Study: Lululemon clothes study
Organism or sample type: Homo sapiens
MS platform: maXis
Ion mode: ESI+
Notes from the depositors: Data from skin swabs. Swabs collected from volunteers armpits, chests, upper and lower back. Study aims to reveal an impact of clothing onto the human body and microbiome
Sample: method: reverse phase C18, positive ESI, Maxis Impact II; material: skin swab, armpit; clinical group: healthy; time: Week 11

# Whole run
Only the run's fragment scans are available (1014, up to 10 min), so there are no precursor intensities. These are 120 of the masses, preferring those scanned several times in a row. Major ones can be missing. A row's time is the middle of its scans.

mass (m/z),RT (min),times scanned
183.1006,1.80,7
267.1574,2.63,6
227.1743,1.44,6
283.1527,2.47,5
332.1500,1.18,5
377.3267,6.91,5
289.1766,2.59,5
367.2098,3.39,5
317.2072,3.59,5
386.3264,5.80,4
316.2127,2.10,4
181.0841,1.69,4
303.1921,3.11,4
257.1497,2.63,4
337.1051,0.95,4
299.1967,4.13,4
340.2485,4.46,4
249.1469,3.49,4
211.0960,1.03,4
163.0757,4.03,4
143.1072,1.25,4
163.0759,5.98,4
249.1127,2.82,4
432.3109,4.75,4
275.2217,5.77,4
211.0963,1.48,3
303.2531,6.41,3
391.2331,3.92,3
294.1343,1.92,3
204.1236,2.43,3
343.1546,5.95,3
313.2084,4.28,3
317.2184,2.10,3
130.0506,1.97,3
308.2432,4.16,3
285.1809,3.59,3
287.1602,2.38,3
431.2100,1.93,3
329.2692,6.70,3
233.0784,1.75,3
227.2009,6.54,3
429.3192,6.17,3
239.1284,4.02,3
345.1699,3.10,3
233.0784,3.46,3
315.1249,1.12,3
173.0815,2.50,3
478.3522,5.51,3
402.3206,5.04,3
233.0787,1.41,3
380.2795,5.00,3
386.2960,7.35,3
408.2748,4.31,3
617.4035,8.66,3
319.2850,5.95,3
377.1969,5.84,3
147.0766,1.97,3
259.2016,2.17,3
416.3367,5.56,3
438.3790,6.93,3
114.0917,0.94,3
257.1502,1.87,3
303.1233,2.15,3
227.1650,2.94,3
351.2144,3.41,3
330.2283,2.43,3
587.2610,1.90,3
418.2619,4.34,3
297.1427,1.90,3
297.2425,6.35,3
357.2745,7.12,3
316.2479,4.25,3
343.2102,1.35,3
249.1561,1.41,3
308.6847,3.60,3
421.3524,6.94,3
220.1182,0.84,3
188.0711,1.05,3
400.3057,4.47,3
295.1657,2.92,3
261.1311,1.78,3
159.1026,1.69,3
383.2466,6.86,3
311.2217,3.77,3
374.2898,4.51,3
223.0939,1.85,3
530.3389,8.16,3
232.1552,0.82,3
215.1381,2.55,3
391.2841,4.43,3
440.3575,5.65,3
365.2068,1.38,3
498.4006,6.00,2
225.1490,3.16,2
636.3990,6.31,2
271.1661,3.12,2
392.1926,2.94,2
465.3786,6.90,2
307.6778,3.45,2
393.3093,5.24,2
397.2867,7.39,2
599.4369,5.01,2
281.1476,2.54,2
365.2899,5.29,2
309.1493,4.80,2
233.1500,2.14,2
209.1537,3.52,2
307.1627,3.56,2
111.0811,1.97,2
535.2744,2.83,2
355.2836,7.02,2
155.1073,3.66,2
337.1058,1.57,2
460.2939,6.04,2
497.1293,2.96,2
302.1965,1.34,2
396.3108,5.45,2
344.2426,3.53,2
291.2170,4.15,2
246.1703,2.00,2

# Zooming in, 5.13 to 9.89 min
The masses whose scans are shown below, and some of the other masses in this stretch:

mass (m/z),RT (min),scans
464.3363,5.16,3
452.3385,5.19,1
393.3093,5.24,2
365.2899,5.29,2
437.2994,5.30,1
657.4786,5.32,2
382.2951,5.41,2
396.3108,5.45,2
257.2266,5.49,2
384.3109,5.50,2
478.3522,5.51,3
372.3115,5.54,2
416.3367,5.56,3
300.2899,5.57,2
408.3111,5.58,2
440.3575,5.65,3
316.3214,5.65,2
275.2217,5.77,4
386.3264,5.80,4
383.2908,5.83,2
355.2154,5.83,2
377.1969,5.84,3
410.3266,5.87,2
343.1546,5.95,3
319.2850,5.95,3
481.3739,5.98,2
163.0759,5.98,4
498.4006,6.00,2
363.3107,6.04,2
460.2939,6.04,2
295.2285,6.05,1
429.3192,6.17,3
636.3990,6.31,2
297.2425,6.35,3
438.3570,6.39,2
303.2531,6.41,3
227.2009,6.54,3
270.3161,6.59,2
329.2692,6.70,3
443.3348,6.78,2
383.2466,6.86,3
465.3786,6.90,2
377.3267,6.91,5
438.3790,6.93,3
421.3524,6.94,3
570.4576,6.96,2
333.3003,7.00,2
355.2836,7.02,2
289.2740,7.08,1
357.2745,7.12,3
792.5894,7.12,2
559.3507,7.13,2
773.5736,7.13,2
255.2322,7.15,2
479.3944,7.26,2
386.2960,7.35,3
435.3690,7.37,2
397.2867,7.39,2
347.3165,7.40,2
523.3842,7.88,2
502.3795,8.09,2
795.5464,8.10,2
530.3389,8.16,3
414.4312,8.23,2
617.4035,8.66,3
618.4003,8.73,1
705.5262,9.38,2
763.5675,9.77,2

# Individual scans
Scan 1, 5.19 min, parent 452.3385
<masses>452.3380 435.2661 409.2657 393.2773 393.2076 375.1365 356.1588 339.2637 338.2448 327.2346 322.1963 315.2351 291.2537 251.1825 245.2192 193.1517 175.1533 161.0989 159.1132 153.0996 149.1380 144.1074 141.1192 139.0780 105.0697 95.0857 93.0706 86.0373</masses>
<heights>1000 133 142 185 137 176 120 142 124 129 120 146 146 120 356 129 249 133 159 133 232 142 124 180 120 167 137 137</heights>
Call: Best ion formula, uncertain: C26H46NO5+. This scan alone may not settle the call. Much of the strong signal is not assigned to this ion.

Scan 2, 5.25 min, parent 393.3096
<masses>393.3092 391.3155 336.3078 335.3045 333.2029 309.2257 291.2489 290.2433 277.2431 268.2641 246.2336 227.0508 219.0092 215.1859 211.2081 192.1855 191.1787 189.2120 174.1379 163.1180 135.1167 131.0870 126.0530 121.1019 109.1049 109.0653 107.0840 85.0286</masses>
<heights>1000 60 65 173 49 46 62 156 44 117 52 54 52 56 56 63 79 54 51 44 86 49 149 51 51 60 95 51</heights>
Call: Assigned ions: 290.2433 C17H33NNaO+, 126.0530 C4H9NNaO2+. [M+Na]+ of C21H42N2O3; a weak lead is Myristamidopropyl betaine, CCCCCCCCCCCCCC(=O)NCCC[N+](C)(C)CC(=O)[O-] or something close to it. Confidence 0.60.

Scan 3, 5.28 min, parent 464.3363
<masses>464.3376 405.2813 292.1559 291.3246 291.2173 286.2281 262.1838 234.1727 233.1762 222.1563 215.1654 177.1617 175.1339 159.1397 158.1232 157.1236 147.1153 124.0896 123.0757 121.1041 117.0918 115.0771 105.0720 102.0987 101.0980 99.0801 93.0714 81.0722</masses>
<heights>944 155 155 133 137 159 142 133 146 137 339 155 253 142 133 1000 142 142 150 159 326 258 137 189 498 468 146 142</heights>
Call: Low-mass fragments fit 159.1397 C9H19O2+, 115.0771 C6H11O2+, 101.0980 C6H13O+, 93.0714 C7H9+.

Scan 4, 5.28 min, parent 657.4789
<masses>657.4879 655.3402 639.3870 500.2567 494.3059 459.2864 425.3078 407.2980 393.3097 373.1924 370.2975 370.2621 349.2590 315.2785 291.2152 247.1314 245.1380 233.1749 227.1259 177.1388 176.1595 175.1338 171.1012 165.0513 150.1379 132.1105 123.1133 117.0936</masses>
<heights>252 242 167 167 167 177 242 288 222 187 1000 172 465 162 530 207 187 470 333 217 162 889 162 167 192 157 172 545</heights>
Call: The ion is C33H69O12+. This scan alone may not settle the call.

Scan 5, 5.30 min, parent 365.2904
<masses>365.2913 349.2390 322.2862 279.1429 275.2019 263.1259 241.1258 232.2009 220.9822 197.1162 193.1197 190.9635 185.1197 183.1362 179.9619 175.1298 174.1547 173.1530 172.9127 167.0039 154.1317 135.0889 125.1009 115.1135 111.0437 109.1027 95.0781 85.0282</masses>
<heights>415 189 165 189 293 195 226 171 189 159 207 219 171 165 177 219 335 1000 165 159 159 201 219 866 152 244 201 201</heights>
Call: Best ion formula, uncertain: C19H41O6+. This scan alone may not settle the call. Much of the strong signal is not assigned to this ion.

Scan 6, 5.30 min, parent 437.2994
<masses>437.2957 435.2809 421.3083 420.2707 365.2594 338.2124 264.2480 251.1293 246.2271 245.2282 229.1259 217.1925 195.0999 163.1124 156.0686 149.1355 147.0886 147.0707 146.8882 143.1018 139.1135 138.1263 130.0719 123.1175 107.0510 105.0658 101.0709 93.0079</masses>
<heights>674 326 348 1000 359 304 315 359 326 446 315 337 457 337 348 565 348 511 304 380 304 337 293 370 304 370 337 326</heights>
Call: Mass differences fit NH3 to 420.2707. Low-mass fragments fit 139.1135 C9H15O+, 123.1175 C9H15+, 101.0709 C4H9N2O+.

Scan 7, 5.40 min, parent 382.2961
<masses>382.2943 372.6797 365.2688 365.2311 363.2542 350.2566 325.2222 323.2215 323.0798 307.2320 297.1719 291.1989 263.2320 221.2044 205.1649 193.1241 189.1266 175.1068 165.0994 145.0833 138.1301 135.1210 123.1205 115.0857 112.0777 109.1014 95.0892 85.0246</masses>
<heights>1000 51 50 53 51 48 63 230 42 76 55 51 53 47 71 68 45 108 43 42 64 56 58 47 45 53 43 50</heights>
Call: Best ion formula, uncertain: C22H40NO4+.

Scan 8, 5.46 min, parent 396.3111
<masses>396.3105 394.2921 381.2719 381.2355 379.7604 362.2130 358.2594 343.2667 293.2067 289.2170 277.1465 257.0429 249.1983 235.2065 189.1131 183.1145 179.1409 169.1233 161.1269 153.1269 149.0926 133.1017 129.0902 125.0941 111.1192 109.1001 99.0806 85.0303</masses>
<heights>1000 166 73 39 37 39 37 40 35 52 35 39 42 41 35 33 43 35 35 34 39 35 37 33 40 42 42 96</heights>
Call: Best ion formula, uncertain: C23H42NO4+. This scan alone may not settle the call.

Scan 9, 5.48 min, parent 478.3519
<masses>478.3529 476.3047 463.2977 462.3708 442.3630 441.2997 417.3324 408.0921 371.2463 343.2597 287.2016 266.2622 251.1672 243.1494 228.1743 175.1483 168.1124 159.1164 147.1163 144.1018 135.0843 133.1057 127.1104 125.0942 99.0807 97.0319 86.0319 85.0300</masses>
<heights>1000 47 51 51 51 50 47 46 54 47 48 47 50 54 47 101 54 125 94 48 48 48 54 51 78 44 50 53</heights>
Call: Assigned ions: 175.1483 C13H19+, 159.1164 C12H15+, 147.1163 C11H15+, 127.1104 C8H15O+, 99.0807 C6H11O+, 85.0300 C4H5O2+. Best ion formula, uncertain: C28H48NO5+. Confidence 0.58.

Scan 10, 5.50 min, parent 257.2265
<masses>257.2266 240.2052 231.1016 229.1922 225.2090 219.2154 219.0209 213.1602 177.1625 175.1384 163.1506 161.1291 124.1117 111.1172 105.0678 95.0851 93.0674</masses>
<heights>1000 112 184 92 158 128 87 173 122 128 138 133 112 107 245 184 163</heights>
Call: Best ion formula, uncertain: C19H29+. This scan alone may not settle the call.

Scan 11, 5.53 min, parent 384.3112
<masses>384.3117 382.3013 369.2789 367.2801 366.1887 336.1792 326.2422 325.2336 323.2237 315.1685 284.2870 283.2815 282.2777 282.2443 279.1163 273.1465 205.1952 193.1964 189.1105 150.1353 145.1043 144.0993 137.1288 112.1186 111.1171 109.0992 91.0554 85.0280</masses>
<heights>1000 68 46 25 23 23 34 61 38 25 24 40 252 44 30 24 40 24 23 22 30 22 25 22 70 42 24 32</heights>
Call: Peaks explained: 325.2336 C19H33O4+, 282.2777 C18H36NO+, 282.2443 C17H32NO2+, 111.1171 C8H15+. Best ion formula, uncertain: C22H42NO4+. Confidence 0.60.

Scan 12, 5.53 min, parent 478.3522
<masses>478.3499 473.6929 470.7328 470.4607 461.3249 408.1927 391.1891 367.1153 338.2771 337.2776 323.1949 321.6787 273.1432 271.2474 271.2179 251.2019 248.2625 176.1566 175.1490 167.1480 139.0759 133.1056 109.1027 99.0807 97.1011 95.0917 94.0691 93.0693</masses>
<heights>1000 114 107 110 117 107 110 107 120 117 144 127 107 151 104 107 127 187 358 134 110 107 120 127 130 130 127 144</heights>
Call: Mass differences fit NH3 to 461.3249. Low-mass fragments fit 109.1027 C8H13+, 97.1011 C7H13+.

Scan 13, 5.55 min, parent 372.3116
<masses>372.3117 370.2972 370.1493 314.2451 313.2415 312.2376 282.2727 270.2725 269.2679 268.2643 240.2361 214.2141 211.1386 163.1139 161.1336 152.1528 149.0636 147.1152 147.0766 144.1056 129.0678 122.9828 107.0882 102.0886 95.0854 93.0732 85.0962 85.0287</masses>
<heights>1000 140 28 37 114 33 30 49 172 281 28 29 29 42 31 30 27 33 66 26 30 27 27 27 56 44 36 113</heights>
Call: Best ion formula, uncertain: C21H42NO4+. This scan alone may not settle the call.

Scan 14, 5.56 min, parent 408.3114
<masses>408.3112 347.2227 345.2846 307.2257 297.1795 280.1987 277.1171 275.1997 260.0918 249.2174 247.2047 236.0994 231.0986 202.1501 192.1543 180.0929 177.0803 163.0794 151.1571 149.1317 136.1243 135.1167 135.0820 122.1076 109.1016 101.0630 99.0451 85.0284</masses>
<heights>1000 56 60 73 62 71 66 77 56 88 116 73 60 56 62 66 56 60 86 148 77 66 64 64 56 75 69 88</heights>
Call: Assigned product ions: 247.2047 C17H27O+, 149.1317 C11H17+. Best ion formula, uncertain: C24H42NO4+. Confidence 0.60.

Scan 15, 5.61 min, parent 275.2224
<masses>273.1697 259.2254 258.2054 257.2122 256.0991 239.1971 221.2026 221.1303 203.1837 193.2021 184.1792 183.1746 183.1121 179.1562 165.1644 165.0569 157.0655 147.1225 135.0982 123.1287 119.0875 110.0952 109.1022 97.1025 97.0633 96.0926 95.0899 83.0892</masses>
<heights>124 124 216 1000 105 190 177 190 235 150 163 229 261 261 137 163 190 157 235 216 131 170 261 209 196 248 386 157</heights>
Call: A weak lead: MG 12:0, C15H30O4, [M+H]+. Much of the strong signal is not assigned to this ion.

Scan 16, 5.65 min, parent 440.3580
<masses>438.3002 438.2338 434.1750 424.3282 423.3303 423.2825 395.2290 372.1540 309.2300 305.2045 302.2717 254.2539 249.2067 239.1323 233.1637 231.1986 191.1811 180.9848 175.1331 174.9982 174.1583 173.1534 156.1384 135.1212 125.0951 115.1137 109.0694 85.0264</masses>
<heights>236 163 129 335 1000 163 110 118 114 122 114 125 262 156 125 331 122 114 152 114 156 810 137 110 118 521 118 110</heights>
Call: Mass differences fit NH3 to 423.3303. Low-mass fragments fit 115.1137 C7H15O+.

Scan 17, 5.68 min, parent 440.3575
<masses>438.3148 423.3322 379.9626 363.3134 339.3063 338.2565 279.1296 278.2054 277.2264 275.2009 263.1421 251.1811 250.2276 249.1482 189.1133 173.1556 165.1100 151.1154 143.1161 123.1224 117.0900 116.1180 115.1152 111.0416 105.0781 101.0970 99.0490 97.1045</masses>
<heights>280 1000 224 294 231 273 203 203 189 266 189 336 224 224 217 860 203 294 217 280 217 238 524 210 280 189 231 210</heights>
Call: The ion is C22H50NO7+. This scan alone may not settle the call.

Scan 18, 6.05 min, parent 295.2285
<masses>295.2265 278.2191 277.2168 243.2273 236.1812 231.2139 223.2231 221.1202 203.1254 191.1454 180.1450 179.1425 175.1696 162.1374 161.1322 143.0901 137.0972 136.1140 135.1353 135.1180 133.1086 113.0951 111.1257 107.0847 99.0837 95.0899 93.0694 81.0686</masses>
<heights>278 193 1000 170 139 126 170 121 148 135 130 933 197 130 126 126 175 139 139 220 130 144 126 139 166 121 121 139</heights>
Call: The ion is C18H31O3+.

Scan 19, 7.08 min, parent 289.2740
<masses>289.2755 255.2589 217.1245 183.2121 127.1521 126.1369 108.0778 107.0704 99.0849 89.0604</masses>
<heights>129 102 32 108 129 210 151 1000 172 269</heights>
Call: C17H37O3+; most likely C17H36O3 as [M+H]+. No structure assigned. This scan alone may not settle the call. Confidence 0.88.
Chance of each structure for C17H36O3 [M+H]+:
2-(2-tridecoxyethoxy)ethanol, CCCCCCCCCCCCCOCCOCCO, p=0.32
2-[2-(11-methyldodecoxy)ethoxy]ethanol, CC(C)CCCCCCCCCCOCCOCCO, p=0.03
none of these, p=0.65

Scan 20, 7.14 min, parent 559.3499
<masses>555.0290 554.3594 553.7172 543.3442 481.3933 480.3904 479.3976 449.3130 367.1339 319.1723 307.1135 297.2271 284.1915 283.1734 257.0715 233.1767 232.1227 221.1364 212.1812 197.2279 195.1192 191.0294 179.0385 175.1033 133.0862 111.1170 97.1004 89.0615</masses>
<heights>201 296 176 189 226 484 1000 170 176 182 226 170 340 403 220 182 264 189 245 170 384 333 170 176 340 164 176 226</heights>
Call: Mass differences fit SO3 to 479.3976. Low-mass fragments fit 111.1170 C8H15+, 97.1004 C7H13+, 89.0615 C4H9O2+. Possible markers: 89.0615 (polyethylene glycol unit).

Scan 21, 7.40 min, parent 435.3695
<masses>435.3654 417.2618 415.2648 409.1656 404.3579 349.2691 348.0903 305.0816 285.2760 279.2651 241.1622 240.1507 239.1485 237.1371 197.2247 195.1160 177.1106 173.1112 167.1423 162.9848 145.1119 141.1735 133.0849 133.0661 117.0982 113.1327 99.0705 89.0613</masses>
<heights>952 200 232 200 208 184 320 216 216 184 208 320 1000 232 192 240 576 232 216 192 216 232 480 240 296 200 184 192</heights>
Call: Fragments: 239.1485 C10H23O6+, 133.0661 C9H9O+. Best ion formula, uncertain: C24H51O6+.

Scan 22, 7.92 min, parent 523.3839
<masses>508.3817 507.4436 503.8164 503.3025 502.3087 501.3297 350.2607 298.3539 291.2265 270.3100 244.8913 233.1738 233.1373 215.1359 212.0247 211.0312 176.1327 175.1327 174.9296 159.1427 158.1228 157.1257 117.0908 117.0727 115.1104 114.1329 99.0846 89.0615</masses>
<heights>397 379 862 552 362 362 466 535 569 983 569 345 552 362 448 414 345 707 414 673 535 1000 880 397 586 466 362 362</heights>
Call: Best ion formula, uncertain: C27H55O9+. This scan alone may not settle the call. Much of the strong signal is not assigned to this ion.

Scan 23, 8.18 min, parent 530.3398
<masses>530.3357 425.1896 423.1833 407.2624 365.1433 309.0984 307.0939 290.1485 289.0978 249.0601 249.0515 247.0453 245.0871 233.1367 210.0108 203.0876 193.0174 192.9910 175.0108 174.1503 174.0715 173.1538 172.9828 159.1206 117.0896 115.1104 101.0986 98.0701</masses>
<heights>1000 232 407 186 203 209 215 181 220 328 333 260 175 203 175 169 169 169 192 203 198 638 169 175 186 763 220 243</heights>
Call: No confident match or formula.

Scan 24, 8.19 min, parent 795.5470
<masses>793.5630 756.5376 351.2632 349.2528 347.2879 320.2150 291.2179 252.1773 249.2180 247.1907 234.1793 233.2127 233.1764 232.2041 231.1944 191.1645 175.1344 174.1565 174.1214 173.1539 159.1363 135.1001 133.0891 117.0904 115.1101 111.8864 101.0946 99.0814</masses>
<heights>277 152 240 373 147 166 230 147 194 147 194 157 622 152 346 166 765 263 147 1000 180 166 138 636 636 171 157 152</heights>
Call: Fragment formulas: 233.1764 C12H25O4+, 231.1944 C13H27O3+, 175.1344 C9H19O3+, 173.1539 C10H21O2+, 117.0904 C6H13O2+, 115.1101 C7H15O+. Tentatively CC(O)COC(C)COC(C)COC(C)COC(C)COC(C)COC(C)COC(C)COC(C)COC(C)COC(C)COC(C)COC(C)CO (C39H80O14, [M+Na]+). Confidence 0.55.
Chance of each structure for C39H80O14 [M+Na]+:
CC(O)COC(C)COC(C)COC(C)COC(C)COC(C)COC(C)COC(C)COC(C)COC(C)COC(C)COC(C)COC(C)CO, p=0.55
none of these, p=0.45

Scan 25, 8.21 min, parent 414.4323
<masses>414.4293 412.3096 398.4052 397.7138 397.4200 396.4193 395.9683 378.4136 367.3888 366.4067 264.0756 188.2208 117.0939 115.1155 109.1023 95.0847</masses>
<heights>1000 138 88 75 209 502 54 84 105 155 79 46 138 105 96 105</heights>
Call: Best ion formula, uncertain: C26H56NO2+. This scan alone may not settle the call.

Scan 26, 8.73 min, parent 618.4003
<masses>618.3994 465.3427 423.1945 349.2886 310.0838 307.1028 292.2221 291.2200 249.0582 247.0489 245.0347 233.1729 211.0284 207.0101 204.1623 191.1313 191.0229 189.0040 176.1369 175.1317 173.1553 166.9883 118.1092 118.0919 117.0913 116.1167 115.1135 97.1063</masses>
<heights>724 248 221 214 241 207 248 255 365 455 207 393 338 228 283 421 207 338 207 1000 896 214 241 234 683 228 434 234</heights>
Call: Low-mass fragments fit 116.1167 C5H14N3+, 115.1135 C7H15O+.

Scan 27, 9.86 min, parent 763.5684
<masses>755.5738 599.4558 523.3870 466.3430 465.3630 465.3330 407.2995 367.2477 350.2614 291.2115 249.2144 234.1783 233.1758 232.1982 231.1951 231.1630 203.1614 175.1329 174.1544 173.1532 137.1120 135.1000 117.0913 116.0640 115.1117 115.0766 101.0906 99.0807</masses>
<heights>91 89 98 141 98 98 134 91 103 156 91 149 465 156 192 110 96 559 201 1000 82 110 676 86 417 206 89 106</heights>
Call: Low-mass fragments fit 135.1000 C6H15O3+.

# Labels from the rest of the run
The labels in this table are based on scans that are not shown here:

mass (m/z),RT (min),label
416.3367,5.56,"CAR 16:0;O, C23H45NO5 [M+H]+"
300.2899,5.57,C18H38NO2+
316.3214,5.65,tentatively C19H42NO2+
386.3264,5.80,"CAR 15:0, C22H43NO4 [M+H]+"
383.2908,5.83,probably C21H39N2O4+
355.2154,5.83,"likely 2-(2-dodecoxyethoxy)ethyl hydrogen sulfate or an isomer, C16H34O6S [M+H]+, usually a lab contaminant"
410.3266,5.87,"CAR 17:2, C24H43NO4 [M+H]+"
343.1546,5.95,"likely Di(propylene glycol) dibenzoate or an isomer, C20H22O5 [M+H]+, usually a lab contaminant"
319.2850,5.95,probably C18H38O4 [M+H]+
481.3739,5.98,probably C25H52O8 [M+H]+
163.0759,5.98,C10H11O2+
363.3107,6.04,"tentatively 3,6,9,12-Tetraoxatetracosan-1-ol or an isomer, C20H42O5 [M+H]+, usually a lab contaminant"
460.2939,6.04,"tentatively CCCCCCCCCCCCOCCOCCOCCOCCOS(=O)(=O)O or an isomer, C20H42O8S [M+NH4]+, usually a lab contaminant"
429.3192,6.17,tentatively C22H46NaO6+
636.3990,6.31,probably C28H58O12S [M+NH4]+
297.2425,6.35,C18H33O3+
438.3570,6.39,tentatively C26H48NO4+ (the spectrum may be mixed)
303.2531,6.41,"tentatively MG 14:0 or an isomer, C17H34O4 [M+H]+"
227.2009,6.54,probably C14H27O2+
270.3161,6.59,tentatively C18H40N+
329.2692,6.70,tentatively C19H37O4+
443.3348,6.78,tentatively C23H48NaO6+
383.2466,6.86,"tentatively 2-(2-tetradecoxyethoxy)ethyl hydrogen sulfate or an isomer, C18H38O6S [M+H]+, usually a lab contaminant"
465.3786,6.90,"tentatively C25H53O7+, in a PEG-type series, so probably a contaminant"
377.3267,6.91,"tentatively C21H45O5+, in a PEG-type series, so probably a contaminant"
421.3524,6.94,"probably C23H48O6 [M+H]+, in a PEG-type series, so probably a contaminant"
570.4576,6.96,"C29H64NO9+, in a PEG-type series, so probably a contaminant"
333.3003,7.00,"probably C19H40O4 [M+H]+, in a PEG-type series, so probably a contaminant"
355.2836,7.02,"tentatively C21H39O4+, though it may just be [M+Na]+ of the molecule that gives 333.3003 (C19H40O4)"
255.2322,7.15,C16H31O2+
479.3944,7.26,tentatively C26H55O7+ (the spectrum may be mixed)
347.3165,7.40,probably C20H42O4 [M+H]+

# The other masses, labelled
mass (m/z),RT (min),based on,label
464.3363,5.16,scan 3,unlabelled
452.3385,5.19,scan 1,tentatively C26H46NO5+ (the spectrum may be mixed)
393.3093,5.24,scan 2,"tentatively Myristamidopropyl betaine or an isomer, C21H42N2O3 [M+Na]+, usually a lab contaminant"
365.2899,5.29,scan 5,tentatively C19H41O6+ (the spectrum may be mixed)
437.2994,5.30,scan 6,unlabelled
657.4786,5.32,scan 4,probably C33H69O12+
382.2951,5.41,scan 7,tentatively C22H40NO4+
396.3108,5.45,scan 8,tentatively C23H42NO4+
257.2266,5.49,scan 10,tentatively C19H29+
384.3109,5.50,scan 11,tentatively C22H42NO4+
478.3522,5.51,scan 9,tentatively C28H48NO5+
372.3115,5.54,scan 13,tentatively C21H42NO4+
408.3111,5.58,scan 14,tentatively C24H42NO4+
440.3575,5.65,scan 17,probably C22H50NO7+
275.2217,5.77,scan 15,"tentatively MG 12:0, C15H30O4 [M+H]+ (the spectrum may be mixed)"
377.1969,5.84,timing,"probably [M+Na]+ of the molecule that gives 355.2154 (likely 2-(2-dodecoxyethoxy)ethyl hydrogen sulfate or an isomer), usually a lab contaminant"
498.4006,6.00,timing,probably [M+NH4]+ of the molecule that gives 481.3739 (C25H52O8)
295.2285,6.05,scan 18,probably C18H31O3+
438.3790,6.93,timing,"probably [M+NH4]+ of the molecule that gives 421.3524 (C23H48O6), in a PEG-type series, so probably a contaminant"
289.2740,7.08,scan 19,"probably C17H36O3 [M+H]+, in a PEG-type series, so probably a contaminant"
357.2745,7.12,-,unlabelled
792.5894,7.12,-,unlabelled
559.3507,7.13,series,"likely a PEG-type polymer or detergent, in a series 44.026 Da apart in neutral mass"
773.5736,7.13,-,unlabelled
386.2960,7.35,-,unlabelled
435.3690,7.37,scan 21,tentatively C24H51O6+
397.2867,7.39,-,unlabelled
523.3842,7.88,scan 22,tentatively C27H55O9+ (the spectrum may be mixed)
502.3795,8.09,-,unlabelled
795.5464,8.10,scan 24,"tentatively CC(O)COC(C)COC(C)COC(C)COC(C)COC(C)COC(C)COC(C)COC(C)COC(C)COC(C)COC(C)COC(C)CO, C39H80O14 [M+Na]+, usually a lab contaminant"
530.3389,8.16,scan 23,unlabelled
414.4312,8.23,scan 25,tentatively C26H56NO2+
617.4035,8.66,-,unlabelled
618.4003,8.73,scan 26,unlabelled
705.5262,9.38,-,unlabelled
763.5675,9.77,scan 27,unlabelled

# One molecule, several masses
- At 5.83 min, 2 masses probably come from one molecule, likely 2-(2-dodecoxyethoxy)ethyl hydrogen sulfate or an isomer (C16H34O6S), usually a lab contaminant: 355.2154 [M+H]+ and 377.1969 [M+Na]+.
- At 5.98 min, 2 masses probably come from one molecule, C25H52O8: 481.3739 [M+H]+ and 498.4006 [M+NH4]+.
- At 6.94 min, 2 masses probably come from one molecule, C23H48O6, in a PEG-type series, so probably a contaminant: 421.3524 [M+H]+ and 438.3790 [M+NH4]+.